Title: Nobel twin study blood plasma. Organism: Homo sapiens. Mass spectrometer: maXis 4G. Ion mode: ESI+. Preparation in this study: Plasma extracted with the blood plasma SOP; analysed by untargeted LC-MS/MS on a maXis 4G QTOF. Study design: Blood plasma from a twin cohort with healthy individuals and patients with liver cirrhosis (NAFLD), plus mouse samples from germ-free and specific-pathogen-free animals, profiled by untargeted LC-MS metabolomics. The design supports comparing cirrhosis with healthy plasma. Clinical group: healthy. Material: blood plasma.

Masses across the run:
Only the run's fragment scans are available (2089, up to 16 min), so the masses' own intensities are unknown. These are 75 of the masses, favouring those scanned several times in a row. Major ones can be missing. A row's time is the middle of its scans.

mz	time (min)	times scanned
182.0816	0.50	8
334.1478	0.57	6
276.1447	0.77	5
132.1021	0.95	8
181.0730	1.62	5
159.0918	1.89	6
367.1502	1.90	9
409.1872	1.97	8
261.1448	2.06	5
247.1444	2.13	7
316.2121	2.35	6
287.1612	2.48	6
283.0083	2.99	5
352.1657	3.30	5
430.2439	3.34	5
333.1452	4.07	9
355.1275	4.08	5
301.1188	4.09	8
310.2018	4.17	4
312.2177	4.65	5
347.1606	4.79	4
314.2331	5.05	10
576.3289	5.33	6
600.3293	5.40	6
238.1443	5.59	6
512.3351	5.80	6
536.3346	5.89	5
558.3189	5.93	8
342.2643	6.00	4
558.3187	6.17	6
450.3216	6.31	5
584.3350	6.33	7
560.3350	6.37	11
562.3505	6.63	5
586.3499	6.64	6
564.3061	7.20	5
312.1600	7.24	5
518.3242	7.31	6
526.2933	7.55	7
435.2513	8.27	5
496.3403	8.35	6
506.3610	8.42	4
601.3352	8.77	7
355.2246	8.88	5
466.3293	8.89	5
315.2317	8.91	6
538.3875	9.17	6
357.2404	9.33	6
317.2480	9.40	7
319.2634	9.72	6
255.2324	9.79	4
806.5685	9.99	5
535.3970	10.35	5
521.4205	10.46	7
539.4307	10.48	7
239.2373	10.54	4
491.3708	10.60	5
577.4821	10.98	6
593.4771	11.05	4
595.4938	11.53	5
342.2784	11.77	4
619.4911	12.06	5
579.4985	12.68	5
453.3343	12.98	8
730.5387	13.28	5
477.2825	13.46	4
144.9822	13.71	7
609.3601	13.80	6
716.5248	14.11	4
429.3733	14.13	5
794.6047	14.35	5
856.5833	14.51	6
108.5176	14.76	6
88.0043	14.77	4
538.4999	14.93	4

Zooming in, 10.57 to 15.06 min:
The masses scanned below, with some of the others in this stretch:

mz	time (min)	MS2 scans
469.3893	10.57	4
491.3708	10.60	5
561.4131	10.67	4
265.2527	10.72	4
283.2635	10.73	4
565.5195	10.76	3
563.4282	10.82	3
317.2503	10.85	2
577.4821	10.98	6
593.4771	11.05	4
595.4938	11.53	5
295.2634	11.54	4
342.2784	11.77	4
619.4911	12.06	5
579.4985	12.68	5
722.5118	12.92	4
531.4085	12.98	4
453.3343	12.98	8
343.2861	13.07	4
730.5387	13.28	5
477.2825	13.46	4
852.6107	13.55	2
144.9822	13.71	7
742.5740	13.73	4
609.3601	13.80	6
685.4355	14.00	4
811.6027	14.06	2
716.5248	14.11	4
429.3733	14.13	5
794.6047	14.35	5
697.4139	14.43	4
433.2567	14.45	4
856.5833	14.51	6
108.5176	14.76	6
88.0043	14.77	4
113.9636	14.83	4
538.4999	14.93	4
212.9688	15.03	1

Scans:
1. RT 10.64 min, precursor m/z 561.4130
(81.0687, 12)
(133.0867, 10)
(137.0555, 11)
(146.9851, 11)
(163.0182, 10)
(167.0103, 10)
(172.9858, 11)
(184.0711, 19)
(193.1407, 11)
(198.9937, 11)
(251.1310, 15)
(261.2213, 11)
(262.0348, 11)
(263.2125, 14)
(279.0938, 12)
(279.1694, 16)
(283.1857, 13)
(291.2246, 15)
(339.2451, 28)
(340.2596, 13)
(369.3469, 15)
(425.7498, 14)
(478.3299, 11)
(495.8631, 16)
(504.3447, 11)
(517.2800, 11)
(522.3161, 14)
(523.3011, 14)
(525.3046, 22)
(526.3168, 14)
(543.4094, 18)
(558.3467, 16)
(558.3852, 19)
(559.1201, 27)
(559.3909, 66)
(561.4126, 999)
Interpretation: Tentative composition C32H58NaO6+. This ion alone may not settle the call.

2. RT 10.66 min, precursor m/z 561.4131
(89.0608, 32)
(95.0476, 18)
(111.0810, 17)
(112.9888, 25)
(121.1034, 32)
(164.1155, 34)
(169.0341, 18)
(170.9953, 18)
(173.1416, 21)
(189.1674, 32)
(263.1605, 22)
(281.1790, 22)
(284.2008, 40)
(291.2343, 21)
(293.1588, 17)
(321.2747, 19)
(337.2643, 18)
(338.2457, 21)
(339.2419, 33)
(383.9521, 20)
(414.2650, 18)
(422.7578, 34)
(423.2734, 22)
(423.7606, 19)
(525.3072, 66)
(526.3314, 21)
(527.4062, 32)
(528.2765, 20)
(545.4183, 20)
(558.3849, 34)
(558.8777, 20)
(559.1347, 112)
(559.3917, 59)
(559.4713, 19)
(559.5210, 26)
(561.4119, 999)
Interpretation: Tentative composition C32H58NaO6+. This ion alone may not settle the call.

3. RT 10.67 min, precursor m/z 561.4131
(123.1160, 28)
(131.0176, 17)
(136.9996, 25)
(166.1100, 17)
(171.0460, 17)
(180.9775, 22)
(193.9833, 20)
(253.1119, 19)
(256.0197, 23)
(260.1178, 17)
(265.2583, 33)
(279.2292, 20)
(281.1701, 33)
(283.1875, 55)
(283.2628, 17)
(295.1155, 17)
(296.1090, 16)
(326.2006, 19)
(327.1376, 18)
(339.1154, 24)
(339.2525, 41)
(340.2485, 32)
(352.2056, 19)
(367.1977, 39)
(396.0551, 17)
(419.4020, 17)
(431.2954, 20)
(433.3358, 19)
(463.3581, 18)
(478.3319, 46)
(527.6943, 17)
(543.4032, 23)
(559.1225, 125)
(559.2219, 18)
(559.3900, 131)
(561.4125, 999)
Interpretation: Tentative composition C32H58NaO6+. This ion alone may not settle the call.

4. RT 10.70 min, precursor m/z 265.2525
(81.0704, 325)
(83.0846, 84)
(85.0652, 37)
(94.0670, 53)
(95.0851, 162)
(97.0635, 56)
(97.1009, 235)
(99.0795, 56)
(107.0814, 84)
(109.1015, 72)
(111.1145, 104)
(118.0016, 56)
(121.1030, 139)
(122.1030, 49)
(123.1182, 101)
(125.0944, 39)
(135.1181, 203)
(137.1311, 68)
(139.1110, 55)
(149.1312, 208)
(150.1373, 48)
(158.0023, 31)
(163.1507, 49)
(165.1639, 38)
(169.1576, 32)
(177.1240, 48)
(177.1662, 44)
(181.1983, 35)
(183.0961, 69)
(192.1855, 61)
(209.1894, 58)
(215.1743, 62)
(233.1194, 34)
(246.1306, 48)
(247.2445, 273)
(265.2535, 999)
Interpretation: Ion formula C18H33O+; adduct and structure open. A better scan would help confirm this.

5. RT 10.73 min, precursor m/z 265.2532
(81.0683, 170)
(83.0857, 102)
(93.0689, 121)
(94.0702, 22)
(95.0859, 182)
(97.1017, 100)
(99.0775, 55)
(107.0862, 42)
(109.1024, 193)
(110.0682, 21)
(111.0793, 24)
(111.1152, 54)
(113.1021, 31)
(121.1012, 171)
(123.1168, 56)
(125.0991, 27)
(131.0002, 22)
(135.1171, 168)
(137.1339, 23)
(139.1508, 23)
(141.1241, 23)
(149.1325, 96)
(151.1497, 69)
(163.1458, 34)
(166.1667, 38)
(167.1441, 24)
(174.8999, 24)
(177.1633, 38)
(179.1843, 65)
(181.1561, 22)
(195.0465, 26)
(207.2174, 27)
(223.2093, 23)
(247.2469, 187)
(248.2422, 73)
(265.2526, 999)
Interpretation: Ion formula C18H33O+; adduct and structure open. A better scan would help confirm this.

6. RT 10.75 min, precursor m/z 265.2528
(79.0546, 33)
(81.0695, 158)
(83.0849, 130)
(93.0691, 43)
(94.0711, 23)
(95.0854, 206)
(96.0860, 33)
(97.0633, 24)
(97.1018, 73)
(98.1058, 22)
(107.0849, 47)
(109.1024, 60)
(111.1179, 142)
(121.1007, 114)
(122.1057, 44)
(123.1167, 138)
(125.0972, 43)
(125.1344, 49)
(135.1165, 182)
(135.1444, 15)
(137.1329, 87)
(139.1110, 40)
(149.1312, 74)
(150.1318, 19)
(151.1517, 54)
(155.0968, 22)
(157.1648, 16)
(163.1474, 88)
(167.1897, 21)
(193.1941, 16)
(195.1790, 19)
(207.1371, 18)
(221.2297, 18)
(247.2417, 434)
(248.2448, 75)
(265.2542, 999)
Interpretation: Ion formula C18H33O+; adduct and structure open. Likely class: Fatty Acyls.
Peaks: 79.0546 = C6H7+ loss of C12H26O; 81.0695 = C6H9+ loss of C12H24O; 83.0849 = C6H11+ loss of C12H22O; 93.0691 = C7H9+ loss of C11H24O; 95.0854 = C7H11+ loss of C11H22O; 97.1018 = C7H13+ loss of C11H20O; 107.0849 = C8H11+ loss of C10H22O; 121.1007 = C9H13+ loss of C9H20O; 123.1167 = C9H15+ loss of C9H18O; 135.1165 = C10H15+ loss of C8H18O; 137.1329 = C10H17+ loss of C8H16O; 139.1110 = C9H15O+ loss of C9H18; 163.1474 = C12H19+ loss of C6H14O; 247.2417 = C18H31+ loss of H2O; 265.2542 = C18H33O+ (precursor)

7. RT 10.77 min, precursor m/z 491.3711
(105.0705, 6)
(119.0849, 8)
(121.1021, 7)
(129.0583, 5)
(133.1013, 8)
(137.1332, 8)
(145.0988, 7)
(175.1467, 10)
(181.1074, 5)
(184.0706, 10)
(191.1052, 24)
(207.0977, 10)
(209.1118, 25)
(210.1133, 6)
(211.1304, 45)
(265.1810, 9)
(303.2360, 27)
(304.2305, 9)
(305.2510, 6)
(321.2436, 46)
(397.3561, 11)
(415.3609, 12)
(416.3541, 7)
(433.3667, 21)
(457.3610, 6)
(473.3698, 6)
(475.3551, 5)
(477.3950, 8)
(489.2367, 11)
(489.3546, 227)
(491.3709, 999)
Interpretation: C28H52NaO5+; most likely C28H52O5 as [M+Na]+. No structure assigned.

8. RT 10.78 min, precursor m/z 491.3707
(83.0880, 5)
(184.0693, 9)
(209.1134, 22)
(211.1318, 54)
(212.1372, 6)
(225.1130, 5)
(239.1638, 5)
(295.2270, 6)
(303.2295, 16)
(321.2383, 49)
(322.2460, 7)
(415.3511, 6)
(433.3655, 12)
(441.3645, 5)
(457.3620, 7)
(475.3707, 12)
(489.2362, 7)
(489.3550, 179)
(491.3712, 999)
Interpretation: Tentative composition C28H52NaO5+. This ion alone may not settle the call.

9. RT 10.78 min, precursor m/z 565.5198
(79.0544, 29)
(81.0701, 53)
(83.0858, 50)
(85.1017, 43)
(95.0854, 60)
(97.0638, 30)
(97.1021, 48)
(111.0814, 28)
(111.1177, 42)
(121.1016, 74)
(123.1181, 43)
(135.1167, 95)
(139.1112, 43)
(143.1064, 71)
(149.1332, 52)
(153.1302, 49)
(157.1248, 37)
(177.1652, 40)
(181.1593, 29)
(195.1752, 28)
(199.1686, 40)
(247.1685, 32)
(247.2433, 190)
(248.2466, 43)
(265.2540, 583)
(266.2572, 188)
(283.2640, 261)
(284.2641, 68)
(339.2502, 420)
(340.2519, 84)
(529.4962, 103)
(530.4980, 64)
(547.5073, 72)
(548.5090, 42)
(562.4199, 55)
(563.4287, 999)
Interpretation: Tentative composition C36H69O4+.

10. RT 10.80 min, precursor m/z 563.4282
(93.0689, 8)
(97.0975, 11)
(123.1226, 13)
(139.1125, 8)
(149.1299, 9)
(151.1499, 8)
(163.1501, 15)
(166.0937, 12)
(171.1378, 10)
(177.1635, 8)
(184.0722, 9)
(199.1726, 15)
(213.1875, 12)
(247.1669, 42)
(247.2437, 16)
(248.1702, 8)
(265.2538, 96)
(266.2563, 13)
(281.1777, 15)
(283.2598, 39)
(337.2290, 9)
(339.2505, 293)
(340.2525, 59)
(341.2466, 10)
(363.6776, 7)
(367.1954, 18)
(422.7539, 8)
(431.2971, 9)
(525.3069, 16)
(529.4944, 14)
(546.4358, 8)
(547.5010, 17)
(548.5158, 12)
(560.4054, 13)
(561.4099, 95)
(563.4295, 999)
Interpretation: C32H60NaO6+; most likely C32H60O6 as [M+Na]+. No structure assigned. A better scan would help confirm this.
Peaks: 247.1669 = C14H24NaO2+; 339.2505 = C18H36NaO4+; 563.4295 = C32H60NaO6+ (precursor)

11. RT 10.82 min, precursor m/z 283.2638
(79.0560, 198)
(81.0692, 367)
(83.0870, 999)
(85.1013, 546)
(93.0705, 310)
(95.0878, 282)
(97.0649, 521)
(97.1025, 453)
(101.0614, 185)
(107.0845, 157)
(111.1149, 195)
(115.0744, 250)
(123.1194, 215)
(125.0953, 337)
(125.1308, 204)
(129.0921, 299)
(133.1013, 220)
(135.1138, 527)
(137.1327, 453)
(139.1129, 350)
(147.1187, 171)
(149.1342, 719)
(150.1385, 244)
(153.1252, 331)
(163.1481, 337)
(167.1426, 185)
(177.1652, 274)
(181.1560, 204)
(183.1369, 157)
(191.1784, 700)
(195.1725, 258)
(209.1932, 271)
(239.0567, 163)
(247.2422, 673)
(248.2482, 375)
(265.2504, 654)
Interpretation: Ion formula C18H35O2+; adduct and structure open. A better scan would help confirm this.

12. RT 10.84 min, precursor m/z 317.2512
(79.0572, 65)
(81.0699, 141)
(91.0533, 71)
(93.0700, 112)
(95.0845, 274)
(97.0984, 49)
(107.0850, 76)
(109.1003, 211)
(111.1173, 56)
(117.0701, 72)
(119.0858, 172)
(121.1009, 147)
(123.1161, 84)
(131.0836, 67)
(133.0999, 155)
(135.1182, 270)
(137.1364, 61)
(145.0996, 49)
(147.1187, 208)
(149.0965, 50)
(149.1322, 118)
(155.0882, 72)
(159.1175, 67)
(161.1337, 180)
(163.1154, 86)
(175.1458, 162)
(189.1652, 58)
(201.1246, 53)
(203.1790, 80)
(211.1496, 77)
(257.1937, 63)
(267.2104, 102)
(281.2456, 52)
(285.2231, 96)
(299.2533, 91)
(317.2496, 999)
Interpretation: By mass alone: 117.0701 C9H9+, 111.1173 C8H15+, 93.0700 C7H9+, 81.0699 C6H9+.

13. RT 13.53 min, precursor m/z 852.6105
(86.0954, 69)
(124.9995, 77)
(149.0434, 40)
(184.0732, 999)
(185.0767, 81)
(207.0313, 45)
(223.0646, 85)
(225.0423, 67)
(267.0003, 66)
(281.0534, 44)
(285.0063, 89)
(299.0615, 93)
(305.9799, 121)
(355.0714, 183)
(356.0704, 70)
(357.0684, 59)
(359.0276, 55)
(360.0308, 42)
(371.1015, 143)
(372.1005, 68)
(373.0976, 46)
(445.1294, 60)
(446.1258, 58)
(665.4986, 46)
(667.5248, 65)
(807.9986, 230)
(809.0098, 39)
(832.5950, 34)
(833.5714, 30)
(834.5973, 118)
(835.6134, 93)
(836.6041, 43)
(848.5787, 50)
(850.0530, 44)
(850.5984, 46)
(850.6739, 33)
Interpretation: Probably PC 40:5;O, C48H86NO9P, as [M+H]+.
Peaks: 124.9995 = C2H6O4P+; 372.1005 = C19H19NO5P+

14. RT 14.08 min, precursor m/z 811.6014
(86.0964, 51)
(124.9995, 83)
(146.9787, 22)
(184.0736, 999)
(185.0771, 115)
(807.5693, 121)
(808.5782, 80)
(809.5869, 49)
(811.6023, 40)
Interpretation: Probably PC 38:4, C46H84NO8P, as [M+H]+. What was isolated is the M+1 isotope of that ion.

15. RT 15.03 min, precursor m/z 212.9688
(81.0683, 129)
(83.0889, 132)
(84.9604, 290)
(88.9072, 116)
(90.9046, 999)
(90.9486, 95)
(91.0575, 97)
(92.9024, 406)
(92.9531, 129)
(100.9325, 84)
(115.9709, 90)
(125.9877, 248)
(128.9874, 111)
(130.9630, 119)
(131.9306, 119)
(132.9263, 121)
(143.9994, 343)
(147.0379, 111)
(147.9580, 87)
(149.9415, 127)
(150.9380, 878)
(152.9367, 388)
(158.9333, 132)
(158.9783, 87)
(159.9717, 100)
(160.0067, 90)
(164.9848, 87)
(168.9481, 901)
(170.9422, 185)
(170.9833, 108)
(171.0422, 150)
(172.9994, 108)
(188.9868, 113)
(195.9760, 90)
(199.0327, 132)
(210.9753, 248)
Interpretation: Likely inorganic or metal-containing ion.

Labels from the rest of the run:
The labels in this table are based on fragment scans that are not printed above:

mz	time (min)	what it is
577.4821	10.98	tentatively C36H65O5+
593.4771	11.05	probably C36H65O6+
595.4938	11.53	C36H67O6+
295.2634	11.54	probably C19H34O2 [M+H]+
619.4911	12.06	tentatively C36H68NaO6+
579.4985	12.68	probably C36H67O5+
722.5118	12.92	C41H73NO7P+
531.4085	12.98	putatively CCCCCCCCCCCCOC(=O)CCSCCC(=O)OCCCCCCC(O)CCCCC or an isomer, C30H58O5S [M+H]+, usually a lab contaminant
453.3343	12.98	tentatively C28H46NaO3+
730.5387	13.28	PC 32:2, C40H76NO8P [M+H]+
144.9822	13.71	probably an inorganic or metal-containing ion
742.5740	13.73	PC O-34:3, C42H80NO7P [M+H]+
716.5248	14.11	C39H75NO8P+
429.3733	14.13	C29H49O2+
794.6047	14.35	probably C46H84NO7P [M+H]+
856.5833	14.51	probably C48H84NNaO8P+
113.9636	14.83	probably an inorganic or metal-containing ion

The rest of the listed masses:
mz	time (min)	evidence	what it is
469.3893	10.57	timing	probably [M+H]+ of the molecule that gives 491.3708 (C28H52O5)
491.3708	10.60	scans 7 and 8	probably C28H52O5 [M+Na]+
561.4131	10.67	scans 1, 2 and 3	tentatively C32H58NaO6+
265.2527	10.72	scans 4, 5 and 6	probably C18H33O+
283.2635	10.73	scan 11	probably C18H35O2+
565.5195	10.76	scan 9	tentatively C36H69O4+
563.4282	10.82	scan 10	probably C32H60O6 [M+Na]+
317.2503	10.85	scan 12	not assigned
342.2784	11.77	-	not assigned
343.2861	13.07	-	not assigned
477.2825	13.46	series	likely a PEG-type polymer or detergent, in a series 44.026 Da apart in neutral mass
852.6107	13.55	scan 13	likely PC 40:5;O, C48H86NO9P [M+H]+
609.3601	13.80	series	likely a PEG-type polymer or detergent, in a series 44.026 Da apart in neutral mass
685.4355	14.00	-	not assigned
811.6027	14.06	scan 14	perhaps an isotope peak of C46H85NO8P+
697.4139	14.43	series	likely a PEG-type polymer or detergent, in a series 44.026 Da apart in neutral mass
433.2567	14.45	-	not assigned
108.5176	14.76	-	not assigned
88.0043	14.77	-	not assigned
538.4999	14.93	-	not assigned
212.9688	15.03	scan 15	probably an inorganic or metal-containing ion

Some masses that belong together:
- At 10.60 min, 2 masses probably come from one molecule, C28H52O5: 491.3708 [M+Na]+ and 469.3893 [M+H]+.